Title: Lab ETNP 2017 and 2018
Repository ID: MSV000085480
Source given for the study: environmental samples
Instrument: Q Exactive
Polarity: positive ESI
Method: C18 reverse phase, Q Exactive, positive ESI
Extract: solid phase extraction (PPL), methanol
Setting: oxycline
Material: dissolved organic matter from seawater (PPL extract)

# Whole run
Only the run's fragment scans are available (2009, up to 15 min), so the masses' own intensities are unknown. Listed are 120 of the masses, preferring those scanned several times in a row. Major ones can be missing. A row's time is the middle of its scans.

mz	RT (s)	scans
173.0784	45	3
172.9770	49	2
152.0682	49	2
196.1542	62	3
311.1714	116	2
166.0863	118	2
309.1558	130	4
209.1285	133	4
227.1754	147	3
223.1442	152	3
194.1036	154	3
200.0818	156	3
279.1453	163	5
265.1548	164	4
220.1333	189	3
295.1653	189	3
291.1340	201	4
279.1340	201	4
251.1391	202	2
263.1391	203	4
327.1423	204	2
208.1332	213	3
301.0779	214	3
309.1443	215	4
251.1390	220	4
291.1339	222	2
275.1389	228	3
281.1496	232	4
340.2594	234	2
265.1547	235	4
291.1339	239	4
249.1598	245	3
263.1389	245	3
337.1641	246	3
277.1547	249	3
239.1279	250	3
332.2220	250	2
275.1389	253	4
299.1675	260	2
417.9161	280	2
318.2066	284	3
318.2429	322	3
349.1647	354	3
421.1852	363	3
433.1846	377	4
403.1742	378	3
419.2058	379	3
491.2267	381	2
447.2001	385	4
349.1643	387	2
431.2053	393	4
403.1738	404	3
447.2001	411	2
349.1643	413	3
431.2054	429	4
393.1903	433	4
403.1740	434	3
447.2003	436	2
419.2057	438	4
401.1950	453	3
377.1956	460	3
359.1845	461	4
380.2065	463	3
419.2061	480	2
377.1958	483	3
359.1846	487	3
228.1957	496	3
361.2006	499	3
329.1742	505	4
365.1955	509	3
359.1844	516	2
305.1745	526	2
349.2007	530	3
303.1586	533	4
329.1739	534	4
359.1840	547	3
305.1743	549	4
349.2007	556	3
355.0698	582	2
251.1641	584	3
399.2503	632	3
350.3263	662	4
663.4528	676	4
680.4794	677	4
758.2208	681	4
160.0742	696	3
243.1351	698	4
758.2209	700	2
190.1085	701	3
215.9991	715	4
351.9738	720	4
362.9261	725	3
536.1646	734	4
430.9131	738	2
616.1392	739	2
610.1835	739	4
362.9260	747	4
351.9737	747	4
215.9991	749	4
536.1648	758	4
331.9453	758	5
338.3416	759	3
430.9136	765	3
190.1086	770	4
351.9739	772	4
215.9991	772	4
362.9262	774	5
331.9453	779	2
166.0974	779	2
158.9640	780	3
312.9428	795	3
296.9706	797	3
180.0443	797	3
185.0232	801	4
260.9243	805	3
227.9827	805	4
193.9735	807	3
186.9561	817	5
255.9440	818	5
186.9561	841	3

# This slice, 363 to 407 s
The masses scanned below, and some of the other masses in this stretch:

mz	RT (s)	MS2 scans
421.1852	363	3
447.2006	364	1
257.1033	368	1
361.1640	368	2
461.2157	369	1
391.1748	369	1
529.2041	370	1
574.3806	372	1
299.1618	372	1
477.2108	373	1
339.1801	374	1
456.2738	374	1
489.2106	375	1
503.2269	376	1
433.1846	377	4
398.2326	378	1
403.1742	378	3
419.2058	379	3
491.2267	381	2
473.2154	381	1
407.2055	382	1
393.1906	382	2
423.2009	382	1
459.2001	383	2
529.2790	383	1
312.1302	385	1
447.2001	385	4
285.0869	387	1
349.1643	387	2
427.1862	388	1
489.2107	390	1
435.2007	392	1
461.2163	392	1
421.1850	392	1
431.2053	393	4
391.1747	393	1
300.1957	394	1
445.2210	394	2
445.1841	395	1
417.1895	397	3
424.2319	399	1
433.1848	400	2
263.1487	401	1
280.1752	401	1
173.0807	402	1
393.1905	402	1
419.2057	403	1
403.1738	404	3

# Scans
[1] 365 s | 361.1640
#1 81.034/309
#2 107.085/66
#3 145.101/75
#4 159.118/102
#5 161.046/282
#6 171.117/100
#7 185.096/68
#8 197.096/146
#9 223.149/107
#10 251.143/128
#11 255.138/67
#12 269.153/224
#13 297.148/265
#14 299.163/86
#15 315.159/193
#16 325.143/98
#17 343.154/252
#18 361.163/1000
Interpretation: Likely formula C20H24O6 ([M+H]+, ion C20H25O6+). Confidence 0.93.
Fragment ions:
- 81.034 C5H5O+
- 107.085 C8H11+
- 145.101 C11H13+
- 159.118 C12H15+
- 171.117 C13H15+
- 185.096 C13H13O+
- 197.096 C14H13O+
- 223.149 C17H19+
- 251.143 C18H19O+
- 255.138 C17H19O2+
- 269.153 C18H21O2+ (loss of C2H4O4)
- 297.148 C19H21O3+ (loss of CH2O2 + H2O)
- 315.159 C19H23O4+ (loss of CH2O2)
- 325.143 C20H21O4+ (loss of 2 H2O)
- 343.154 C20H23O5+ (loss of H2O)
- 361.163 C20H25O6+ (precursor)

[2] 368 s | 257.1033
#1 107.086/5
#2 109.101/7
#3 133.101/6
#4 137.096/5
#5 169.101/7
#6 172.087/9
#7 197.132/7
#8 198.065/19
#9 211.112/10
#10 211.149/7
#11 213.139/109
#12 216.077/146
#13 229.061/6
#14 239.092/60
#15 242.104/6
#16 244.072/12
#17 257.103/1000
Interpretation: Losses from the precursor: H2O to 239.092. Fragments with one fitting formula: 172.087 C10H10N3+. Formula: undetermined. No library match.

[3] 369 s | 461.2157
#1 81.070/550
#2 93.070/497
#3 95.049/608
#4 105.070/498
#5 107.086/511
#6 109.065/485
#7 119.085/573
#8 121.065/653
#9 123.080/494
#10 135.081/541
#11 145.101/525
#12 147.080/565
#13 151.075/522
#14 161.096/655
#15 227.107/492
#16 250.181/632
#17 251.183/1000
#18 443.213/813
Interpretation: Best ion formula, uncertain: C25H33O8+. Confidence 0.75.
Fragment ions:
- 81.070 C6H9+
- 93.070 C7H9+
- 95.049 C6H7O+
- 105.070 C8H9+
- 107.086 C8H11+
- 109.065 C7H9O+
- 119.085 C9H11+
- 121.065 C8H9O+
- 123.080 C8H11O+
- 135.081 C9H11O+
- 145.101 C11H13+
- 147.080 C10H11O+
- 151.075 C9H11O2+
- 161.096 C11H13O+
- 227.107 C15H15O2+

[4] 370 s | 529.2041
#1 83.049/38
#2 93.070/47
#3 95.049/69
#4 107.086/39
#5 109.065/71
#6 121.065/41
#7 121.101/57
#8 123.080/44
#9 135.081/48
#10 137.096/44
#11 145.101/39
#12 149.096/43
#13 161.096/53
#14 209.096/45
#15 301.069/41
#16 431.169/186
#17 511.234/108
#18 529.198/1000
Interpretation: Fragments with one fitting formula: 145.101 C11H13+, 137.096 C9H13O+, 135.081 C9H11O+, 123.080 C8H11O+, 121.101 C9H13+, 121.065 C8H9O+, 109.065 C7H9O+, 107.086 C8H11+, 95.049 C6H7O+, 93.070 C7H9+, 83.049 C5H7O+. Formula: undetermined. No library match.

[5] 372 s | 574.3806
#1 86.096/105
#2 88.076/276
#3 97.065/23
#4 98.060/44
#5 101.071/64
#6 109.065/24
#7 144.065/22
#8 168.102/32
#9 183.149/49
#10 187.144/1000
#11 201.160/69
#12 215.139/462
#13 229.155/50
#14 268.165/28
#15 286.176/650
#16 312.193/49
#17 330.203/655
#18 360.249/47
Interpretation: Candidate ion formulas, none certain: C27H52N5O8+, score 0.64. If right, neutral C27H51N5O8, [M+H]+. If C27H52N5O8+: peaks explained: 360.249 C17H34N3O5+, 330.203 C15H28N3O5+, 312.193 C15H26N3O4+, 286.176 C13H24N3O4+, 229.155 C11H21N2O3+, 215.139 C10H19N2O3+, 201.160 C10H21N2O2+, 187.144 C9H19N2O2+, 183.149 C10H19N2O+, 101.071 C4H9N2O+, 98.060 C5H8NO+, 88.076 C4H10NO+, 86.096 C5H12N+. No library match.

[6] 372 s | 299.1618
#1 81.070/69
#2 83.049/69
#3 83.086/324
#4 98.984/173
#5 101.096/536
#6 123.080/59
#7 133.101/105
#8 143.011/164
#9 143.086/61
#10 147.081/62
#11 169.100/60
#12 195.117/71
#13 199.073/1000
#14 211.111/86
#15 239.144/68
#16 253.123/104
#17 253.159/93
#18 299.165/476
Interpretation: [M+H]+ of C12H27O6P; probably Bis(2-butoxyethyl) hydrogen phosphate, CCCCOCCOP(=O)(O)OCCOCCCC or a near isomer. Confidence 0.79. Class: Organic phosphoric acids and derivatives.
Structure candidates for C12H27O6P [M+H]+, most likely first:
- 0.15 Bis(2-butoxyethyl) hydrogen phosphate, CCCCOCCOP(=O)(O)OCCOCCCC
- 0.85 not listed
Fragment ions:
- 81.070 C6H9+
- 83.049 C5H7O+
- 83.086 C6H11+
- 98.984 H4O4P+
- 101.096 C6H13O+
- 123.080 C8H11O+
- 133.101 C10H13+
- 143.011 C2H8O5P+
- 143.086 C11H11+
- 147.081 C10H11O+
- 199.073 C6H16O5P+
- 299.165 C12H28O6P+ (precursor)

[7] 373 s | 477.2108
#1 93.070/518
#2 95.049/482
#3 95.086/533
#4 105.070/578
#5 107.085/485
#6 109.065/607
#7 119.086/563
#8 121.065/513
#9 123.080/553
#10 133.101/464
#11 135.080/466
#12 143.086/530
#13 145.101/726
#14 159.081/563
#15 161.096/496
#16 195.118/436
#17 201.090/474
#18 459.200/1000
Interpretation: Best ion formula, uncertain: C25H33O9+. Confidence 0.82.
Fragment ions:
- 93.070 C7H9+
- 95.049 C6H7O+
- 95.086 C7H11+
- 105.070 C8H9+
- 107.085 C8H11+
- 109.065 C7H9O+
- 119.086 C9H11+
- 121.065 C8H9O+
- 123.080 C8H11O+
- 133.101 C10H13+
- 135.080 C9H11O+
- 143.086 C11H11+
- 145.101 C11H13+
- 159.081 C11H11O+
- 161.096 C11H13O+
- 195.118 C15H15+
- 201.090 C13H13O2+
- 459.200 C25H31O8+ (loss of H2O)

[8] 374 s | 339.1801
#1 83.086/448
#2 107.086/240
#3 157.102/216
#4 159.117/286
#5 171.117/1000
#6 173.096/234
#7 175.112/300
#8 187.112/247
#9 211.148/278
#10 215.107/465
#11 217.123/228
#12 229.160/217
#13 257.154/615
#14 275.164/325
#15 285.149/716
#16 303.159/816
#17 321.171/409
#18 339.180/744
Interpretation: Likely formula C18H26O6 ([M+H]+, ion C18H27O6+). Confidence 0.94.
Fragment ions:
- 83.086 C6H11+
- 107.086 C8H11+
- 157.102 C12H13+
- 159.117 C12H15+
- 171.117 C13H15+
- 173.096 C12H13O+
- 175.112 C12H15O+
- 187.112 C13H15O+
- 211.148 C16H19+
- 217.123 C14H17O2+
- 229.160 C16H21O+
- 257.154 C17H21O2+
- 275.164 C17H23O3+ (loss of CH2O2 + H2O)
- 285.149 C18H21O3+ (loss of 3 H2O)
- 303.159 C18H23O4+ (loss of 2 H2O)
- 321.171 C18H25O5+ (loss of H2O)
- 339.180 C18H27O6+ (precursor)

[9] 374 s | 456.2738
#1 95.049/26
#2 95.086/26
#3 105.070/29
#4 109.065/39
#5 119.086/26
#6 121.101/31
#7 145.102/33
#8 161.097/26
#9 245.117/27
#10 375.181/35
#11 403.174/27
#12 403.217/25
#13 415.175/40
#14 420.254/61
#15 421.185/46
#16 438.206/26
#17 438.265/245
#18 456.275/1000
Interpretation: Best ion formula, uncertain: C27H38NO5+. Confidence 0.88.
Fragment ions:
- 95.049 C6H7O+
- 95.086 C7H11+
- 105.070 C8H9+
- 109.065 C7H9O+
- 119.086 C9H11+
- 121.101 C9H13+
- 145.102 C11H13+
- 161.097 C11H13O+
- 245.117 C15H17O3+
- 420.254 C27H34NO3+ (loss of 2 H2O)
- 438.265 C27H36NO4+ (loss of H2O)
- 456.275 C27H38NO5+ (precursor)

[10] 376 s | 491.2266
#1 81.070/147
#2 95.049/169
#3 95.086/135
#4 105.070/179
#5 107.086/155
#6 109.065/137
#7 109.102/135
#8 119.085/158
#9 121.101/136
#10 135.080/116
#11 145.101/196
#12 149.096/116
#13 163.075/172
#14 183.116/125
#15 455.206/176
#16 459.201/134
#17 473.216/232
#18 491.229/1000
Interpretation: The ion is C26H35O9+. Confidence 0.99.
Fragment ions:
- 81.070 C6H9+
- 95.049 C6H7O+
- 95.086 C7H11+
- 105.070 C8H9+
- 107.086 C8H11+
- 109.065 C7H9O+
- 109.102 C8H13+
- 119.085 C9H11+
- 121.101 C9H13+
- 135.080 C9H11O+
- 145.101 C11H13+
- 149.096 C10H13O+
- 163.075 C10H11O2+
- 183.116 C14H15+
- 455.206 C26H31O7+ (loss of 2 H2O)
- 459.201 C25H31O8+ (loss of CH4O)
- 473.216 C26H33O8+ (loss of H2O)
- 491.229 C26H35O9+ (precursor)

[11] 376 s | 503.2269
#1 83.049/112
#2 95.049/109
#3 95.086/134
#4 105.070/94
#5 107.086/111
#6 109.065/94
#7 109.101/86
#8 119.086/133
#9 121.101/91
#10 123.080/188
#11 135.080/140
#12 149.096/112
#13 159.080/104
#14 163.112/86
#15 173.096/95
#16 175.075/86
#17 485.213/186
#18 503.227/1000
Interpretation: Best ion formula, uncertain: C27H35O9+. Confidence 0.80.
Fragment ions:
- 83.049 C5H7O+
- 95.049 C6H7O+
- 95.086 C7H11+
- 105.070 C8H9+
- 107.086 C8H11+
- 109.065 C7H9O+
- 109.101 C8H13+
- 119.086 C9H11+
- 121.101 C9H13+
- 123.080 C8H11O+
- 135.080 C9H11O+
- 149.096 C10H13O+
- 159.080 C11H11O+
- 163.112 C11H15O+
- 173.096 C12H13O+
- 175.075 C11H11O2+
- 503.227 C27H35O9+ (precursor)

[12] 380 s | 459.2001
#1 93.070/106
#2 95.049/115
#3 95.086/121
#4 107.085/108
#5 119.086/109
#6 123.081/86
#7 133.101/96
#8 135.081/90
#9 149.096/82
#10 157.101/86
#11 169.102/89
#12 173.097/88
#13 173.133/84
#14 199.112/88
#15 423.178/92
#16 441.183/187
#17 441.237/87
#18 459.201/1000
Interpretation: Best ion formula, uncertain: C25H31O8+. This scan alone may not settle the call. Confidence 0.75.
Fragment ions:
- 93.070 C7H9+
- 95.049 C6H7O+
- 95.086 C7H11+
- 107.085 C8H11+
- 119.086 C9H11+
- 123.081 C8H11O+
- 133.101 C10H13+
- 135.081 C9H11O+
- 149.096 C10H13O+
- 157.101 C12H13+
- 169.102 C13H13+
- 173.097 C12H13O+
- 173.133 C13H17+
- 199.112 C14H15O+
- 459.201 C25H31O8+ (precursor)

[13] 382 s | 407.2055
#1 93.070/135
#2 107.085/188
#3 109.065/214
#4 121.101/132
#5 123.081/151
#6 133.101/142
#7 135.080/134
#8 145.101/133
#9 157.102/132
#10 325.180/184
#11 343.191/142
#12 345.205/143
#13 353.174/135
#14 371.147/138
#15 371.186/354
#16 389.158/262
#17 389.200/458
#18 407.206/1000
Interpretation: Likely formula C22H30O7 ([M+H]+, ion C22H31O7+). Confidence 0.82.
Fragment ions:
- 93.070 C7H9+
- 107.085 C8H11+
- 109.065 C7H9O+
- 121.101 C9H13+
- 123.081 C8H11O+
- 133.101 C10H13+
- 135.080 C9H11O+
- 145.101 C11H13+
- 157.102 C12H13+
- 325.180 C21H25O3+
- 343.191 C21H27O4+ (loss of CH2O2 + H2O)
- 345.205 C21H29O4+ (loss of CH2O3)
- 353.174 C22H25O4+ (loss of 3 H2O)
- 371.186 C22H27O5+ (loss of 2 H2O)
- 407.206 C22H31O7+ (precursor)

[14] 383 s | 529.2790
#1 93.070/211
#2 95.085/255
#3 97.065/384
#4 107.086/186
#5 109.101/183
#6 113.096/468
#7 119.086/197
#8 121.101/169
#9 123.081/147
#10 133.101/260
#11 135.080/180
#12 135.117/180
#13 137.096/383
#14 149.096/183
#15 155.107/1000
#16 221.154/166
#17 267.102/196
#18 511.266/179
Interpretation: The ion is C30H41O8+. Confidence 0.98.
Fragment ions:
- 93.070 C7H9+
- 95.085 C7H11+
- 97.065 C6H9O+
- 107.086 C8H11+
- 109.101 C8H13+
- 113.096 C7H13O+
- 119.086 C9H11+
- 121.101 C9H13+
- 123.081 C8H11O+
- 133.101 C10H13+
- 135.080 C9H11O+
- 135.117 C10H15+
- 137.096 C9H13O+
- 149.096 C10H13O+
- 155.107 C9H15O2+
- 221.154 C14H21O2+
- 267.102 C17H15O3+

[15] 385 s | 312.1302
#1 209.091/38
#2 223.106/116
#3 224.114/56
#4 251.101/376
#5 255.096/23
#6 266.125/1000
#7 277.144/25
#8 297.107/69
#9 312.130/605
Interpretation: Best ion formula, uncertain: C12H18N5O5+. Confidence 0.69.
Fragment ions:
- 223.106 C9H13N5O2+•
- 224.114 C9H14N5O2+ (loss of C3H4O3)
- 251.101 C10H13N5O3+•
- 266.125 C11H16N5O3+ (loss of CH2O2)
- 312.130 C12H18N5O5+ (precursor)

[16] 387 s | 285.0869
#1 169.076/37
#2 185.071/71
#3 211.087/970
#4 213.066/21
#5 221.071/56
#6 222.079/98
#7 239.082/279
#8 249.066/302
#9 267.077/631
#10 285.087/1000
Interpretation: Likely formula C15H12N2O4 ([M+H]+, ion C15H13N2O4+). Confidence 0.97. Class: Harmala alkaloids.
Fragment ions:
- 185.071 C11H9N2O+
- 211.087 C13H11N2O+ (loss of C2H2O3)
- 221.071 C14H9N2O+ (loss of CH2O2 + H2O)
- 222.079 C14H10N2O+•
- 239.082 C14H11N2O2+ (loss of CH2O2)
- 249.066 C15H9N2O2+ (loss of 2 H2O)
- 267.077 C15H11N2O3+ (loss of H2O)
- 285.087 C15H13N2O4+ (precursor)

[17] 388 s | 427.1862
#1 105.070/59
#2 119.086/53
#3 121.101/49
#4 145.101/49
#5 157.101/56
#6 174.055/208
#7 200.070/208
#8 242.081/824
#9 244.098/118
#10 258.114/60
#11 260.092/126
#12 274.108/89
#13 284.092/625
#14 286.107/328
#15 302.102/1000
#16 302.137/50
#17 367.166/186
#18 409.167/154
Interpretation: The ion is C23H27N2O6+. Confidence 1.00.
Fragment ions:
- 105.070 C8H9+
- 119.086 C9H11+
- 121.101 C9H13+
- 145.101 C11H13+
- 157.101 C12H13+
- 174.055 C10H8NO2+
- 200.070 C12H10NO2+
- 242.081 C14H12NO3+
- 244.098 C14H14NO3+
- 260.092 C14H14NO4+
- 274.108 C15H16NO4+
- 284.092 C16H14NO4+
- 286.107 C16H16NO4+
- 302.102 C16H16NO5+
- 367.166 C21H23N2O4+ (loss of C2H4O2)

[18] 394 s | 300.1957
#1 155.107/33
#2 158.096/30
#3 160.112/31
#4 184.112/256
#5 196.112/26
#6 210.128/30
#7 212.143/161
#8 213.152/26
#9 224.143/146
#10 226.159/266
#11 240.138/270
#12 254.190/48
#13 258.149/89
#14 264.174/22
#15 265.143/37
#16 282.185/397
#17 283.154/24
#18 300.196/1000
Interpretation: Likely formula C19H25NO2 ([M+H]+, ion C19H26NO2+). Confidence 0.85.
Fragment ions:
- 155.107 C9H15O2+
- 158.096 C11H12N+
- 160.112 C11H14N+
- 184.112 C13H14N+
- 196.112 C14H14N+
- 210.128 C15H16N+ (loss of C4H10O2)
- 212.143 C15H18N+ (loss of C4H8O2)
- 224.143 C16H18N+ (loss of C3H8O2)
- 226.159 C16H20N+ (loss of C3H6O2)
- 240.138 C16H18NO+ (loss of C3H8O)
- 254.190 C18H24N+ (loss of CH2O2)
- 258.149 C16H20NO2+ (loss of C3H6)
- 264.174 C19H22N+ (loss of 2 H2O)
- 282.185 C19H24NO+ (loss of H2O)
- 300.196 C19H26NO2+ (precursor)

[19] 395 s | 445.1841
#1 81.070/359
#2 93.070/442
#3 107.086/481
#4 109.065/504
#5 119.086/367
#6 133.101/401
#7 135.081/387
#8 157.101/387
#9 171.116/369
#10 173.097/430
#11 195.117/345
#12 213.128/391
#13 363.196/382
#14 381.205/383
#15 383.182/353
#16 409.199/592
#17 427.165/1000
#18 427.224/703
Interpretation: Fragments with one fitting formula: 171.116 C13H15+, 157.101 C12H13+, 135.081 C9H11O+, 133.101 C10H13+, 119.086 C9H11+, 109.065 C7H9O+, 107.086 C8H11+, 93.070 C7H9+, 81.070 C6H9+. Formula: undetermined. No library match.

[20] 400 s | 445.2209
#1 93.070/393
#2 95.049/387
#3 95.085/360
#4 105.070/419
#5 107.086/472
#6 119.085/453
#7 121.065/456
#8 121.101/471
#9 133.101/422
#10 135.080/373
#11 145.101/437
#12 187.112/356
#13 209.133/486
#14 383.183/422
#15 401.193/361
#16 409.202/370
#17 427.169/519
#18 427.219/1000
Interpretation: Best ion formula, uncertain: C25H33O7+. This scan alone may not settle the call. Confidence 0.65.
Fragment ions:
- 93.070 C7H9+
- 95.049 C6H7O+
- 95.085 C7H11+
- 105.070 C8H9+
- 107.086 C8H11+
- 119.085 C9H11+
- 121.065 C8H9O+
- 121.101 C9H13+
- 133.101 C10H13+
- 135.080 C9H11O+
- 145.101 C11H13+
- 187.112 C13H15O+
- 209.133 C16H17+
- 409.202 C25H29O5+ (loss of 2 H2O)

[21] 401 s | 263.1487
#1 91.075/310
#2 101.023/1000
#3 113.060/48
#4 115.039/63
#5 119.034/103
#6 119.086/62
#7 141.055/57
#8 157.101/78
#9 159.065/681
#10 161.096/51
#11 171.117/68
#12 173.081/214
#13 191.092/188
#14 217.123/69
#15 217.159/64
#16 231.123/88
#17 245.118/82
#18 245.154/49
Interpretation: Likely formula C12H22O6 ([M+H]+, ion C12H23O6+). Confidence 0.96.
Structure candidates for C12H22O6 [M+H]+, most likely first:
- 0.09 bis(2-methoxypropyl) butanedioate, COC(C)COC(=O)CCC(=O)OCC(C)OC
- 0.06 bis(3-methoxypropyl) butanedioate, COCCCOC(=O)CCC(=O)OCCCOC (in silico)
- 0.03 bis(1-methoxypropan-2-yl) butanedioate, COCC(C)OC(=O)CCC(=O)OC(C)COC (in silico)
- 0.82 not listed
Fragment ions:
- 91.075 C4H11O2+
- 101.023 C4H5O3+
- 113.060 C6H9O2+
- 115.039 C5H7O3+
- 119.034 C4H7O4+
- 119.086 C9H11+
- 141.055 C7H9O3+
- 159.065 C7H11O4+
- 161.096 C11H13O+
- 173.081 C8H13O4+ (loss of C4H10O2)
- 191.092 C8H15O5+ (loss of C4H8O)
- 231.123 C11H19O5+ (loss of CH4O)

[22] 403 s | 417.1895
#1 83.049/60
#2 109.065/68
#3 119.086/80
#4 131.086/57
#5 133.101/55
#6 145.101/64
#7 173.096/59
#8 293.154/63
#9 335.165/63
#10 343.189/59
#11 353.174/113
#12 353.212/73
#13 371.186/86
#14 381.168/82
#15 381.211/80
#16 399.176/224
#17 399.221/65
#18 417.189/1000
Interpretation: Best ion formula, uncertain: C23H29O7+. This scan alone may not settle the call. Confidence 0.89.
Fragment ions:
- 83.049 C5H7O+
- 109.065 C7H9O+
- 119.086 C9H11+
- 131.086 C10H11+
- 133.101 C10H13+
- 145.101 C11H13+
- 173.096 C12H13O+
- 293.154 C20H21O2+
- 335.165 C22H23O3+
- 343.189 C21H27O4+ (loss of C2H2O3)
- 353.174 C22H25O4+ (loss of CH2O2 + H2O)
- 371.186 C22H27O5+ (loss of CH2O2)
- 417.189 C23H29O7+ (precursor)

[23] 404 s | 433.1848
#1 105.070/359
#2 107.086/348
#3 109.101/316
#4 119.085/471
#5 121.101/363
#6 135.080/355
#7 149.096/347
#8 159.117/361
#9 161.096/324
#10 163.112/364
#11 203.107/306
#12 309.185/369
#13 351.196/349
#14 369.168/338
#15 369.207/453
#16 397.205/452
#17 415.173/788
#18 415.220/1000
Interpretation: Fragments with one fitting formula: 163.112 C11H15O+, 159.117 C12H15+, 149.096 C10H13O+, 135.080 C9H11O+, 121.101 C9H13+, 119.085 C9H11+, 109.101 C8H13+, 107.086 C8H11+, 105.070 C8H9+. Formula: undetermined. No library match.

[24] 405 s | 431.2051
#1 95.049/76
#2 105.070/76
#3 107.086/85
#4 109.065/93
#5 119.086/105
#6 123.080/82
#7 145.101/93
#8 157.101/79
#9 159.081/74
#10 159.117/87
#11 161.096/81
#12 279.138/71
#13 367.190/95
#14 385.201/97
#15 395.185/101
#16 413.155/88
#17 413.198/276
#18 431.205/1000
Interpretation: Likely formula C24H30O7 ([M+H]+, ion C24H31O7+). Confidence 0.84.
Fragment ions:
- 95.049 C6H7O+
- 105.070 C8H9+
- 107.086 C8H11+
- 109.065 C7H9O+
- 119.086 C9H11+
- 123.080 C8H11O+
- 145.101 C11H13+
- 157.101 C12H13+
- 159.081 C11H11O+
- 159.117 C12H15+
- 161.096 C11H13O+
- 279.138 C19H19O2+
- 367.190 C23H27O4+ (loss of CH2O2 + H2O)
- 385.201 C23H29O5+ (loss of CH2O2)
- 395.185 C24H27O5+ (loss of 2 H2O)
- 431.205 C24H31O7+ (precursor)

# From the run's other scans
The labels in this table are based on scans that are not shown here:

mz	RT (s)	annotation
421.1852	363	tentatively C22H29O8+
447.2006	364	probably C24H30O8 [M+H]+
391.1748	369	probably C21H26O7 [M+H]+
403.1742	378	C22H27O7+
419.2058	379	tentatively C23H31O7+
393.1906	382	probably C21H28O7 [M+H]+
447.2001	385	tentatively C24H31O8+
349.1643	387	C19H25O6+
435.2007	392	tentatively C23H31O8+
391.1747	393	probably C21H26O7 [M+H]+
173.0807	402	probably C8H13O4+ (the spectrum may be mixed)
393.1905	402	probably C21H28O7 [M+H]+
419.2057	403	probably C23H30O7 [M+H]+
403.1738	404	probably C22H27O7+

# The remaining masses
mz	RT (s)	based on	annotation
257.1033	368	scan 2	unknown
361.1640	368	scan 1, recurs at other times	probably C20H24O6 [M+H]+ (perhaps background, or a peak's tail)
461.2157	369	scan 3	tentatively C25H33O8+
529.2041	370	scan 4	unknown
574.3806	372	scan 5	unknown
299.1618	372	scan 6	likely Bis(2-butoxyethyl) hydrogen phosphate or an isomer, C12H27O6P [M+H]+, usually a lab contaminant
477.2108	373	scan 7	tentatively C25H33O9+
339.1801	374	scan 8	probably C18H26O6 [M+H]+
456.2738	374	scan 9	tentatively C27H38NO5+
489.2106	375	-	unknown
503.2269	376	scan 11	tentatively C27H35O9+
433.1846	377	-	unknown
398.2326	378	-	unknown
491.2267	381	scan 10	C26H35O9+
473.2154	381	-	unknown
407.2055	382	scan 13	probably C22H30O7 [M+H]+
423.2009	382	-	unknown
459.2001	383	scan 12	tentatively C25H31O8+
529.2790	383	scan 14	C30H41O8+
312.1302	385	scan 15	tentatively C12H18N5O5+
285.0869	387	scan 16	probably C15H12N2O4 [M+H]+
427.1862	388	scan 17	C23H27N2O6+
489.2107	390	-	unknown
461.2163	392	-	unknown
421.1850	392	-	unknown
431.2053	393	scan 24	probably C24H30O7 [M+H]+
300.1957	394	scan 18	probably C19H25NO2 [M+H]+
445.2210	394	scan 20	tentatively C25H33O7+
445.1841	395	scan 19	unknown
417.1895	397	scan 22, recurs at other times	tentatively C23H29O7+ (perhaps background, or a peak's tail)
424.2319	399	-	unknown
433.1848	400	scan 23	unknown
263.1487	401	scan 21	probably C12H22O6 [M+H]+
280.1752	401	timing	probably [M+NH4]+ of the molecule that gives 263.1487 (C12H22O6)

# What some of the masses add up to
- At 401 s, 2 masses probably come from one molecule, C12H22O6: 263.1487 [M+H]+ and 280.1752 [M+NH4]+.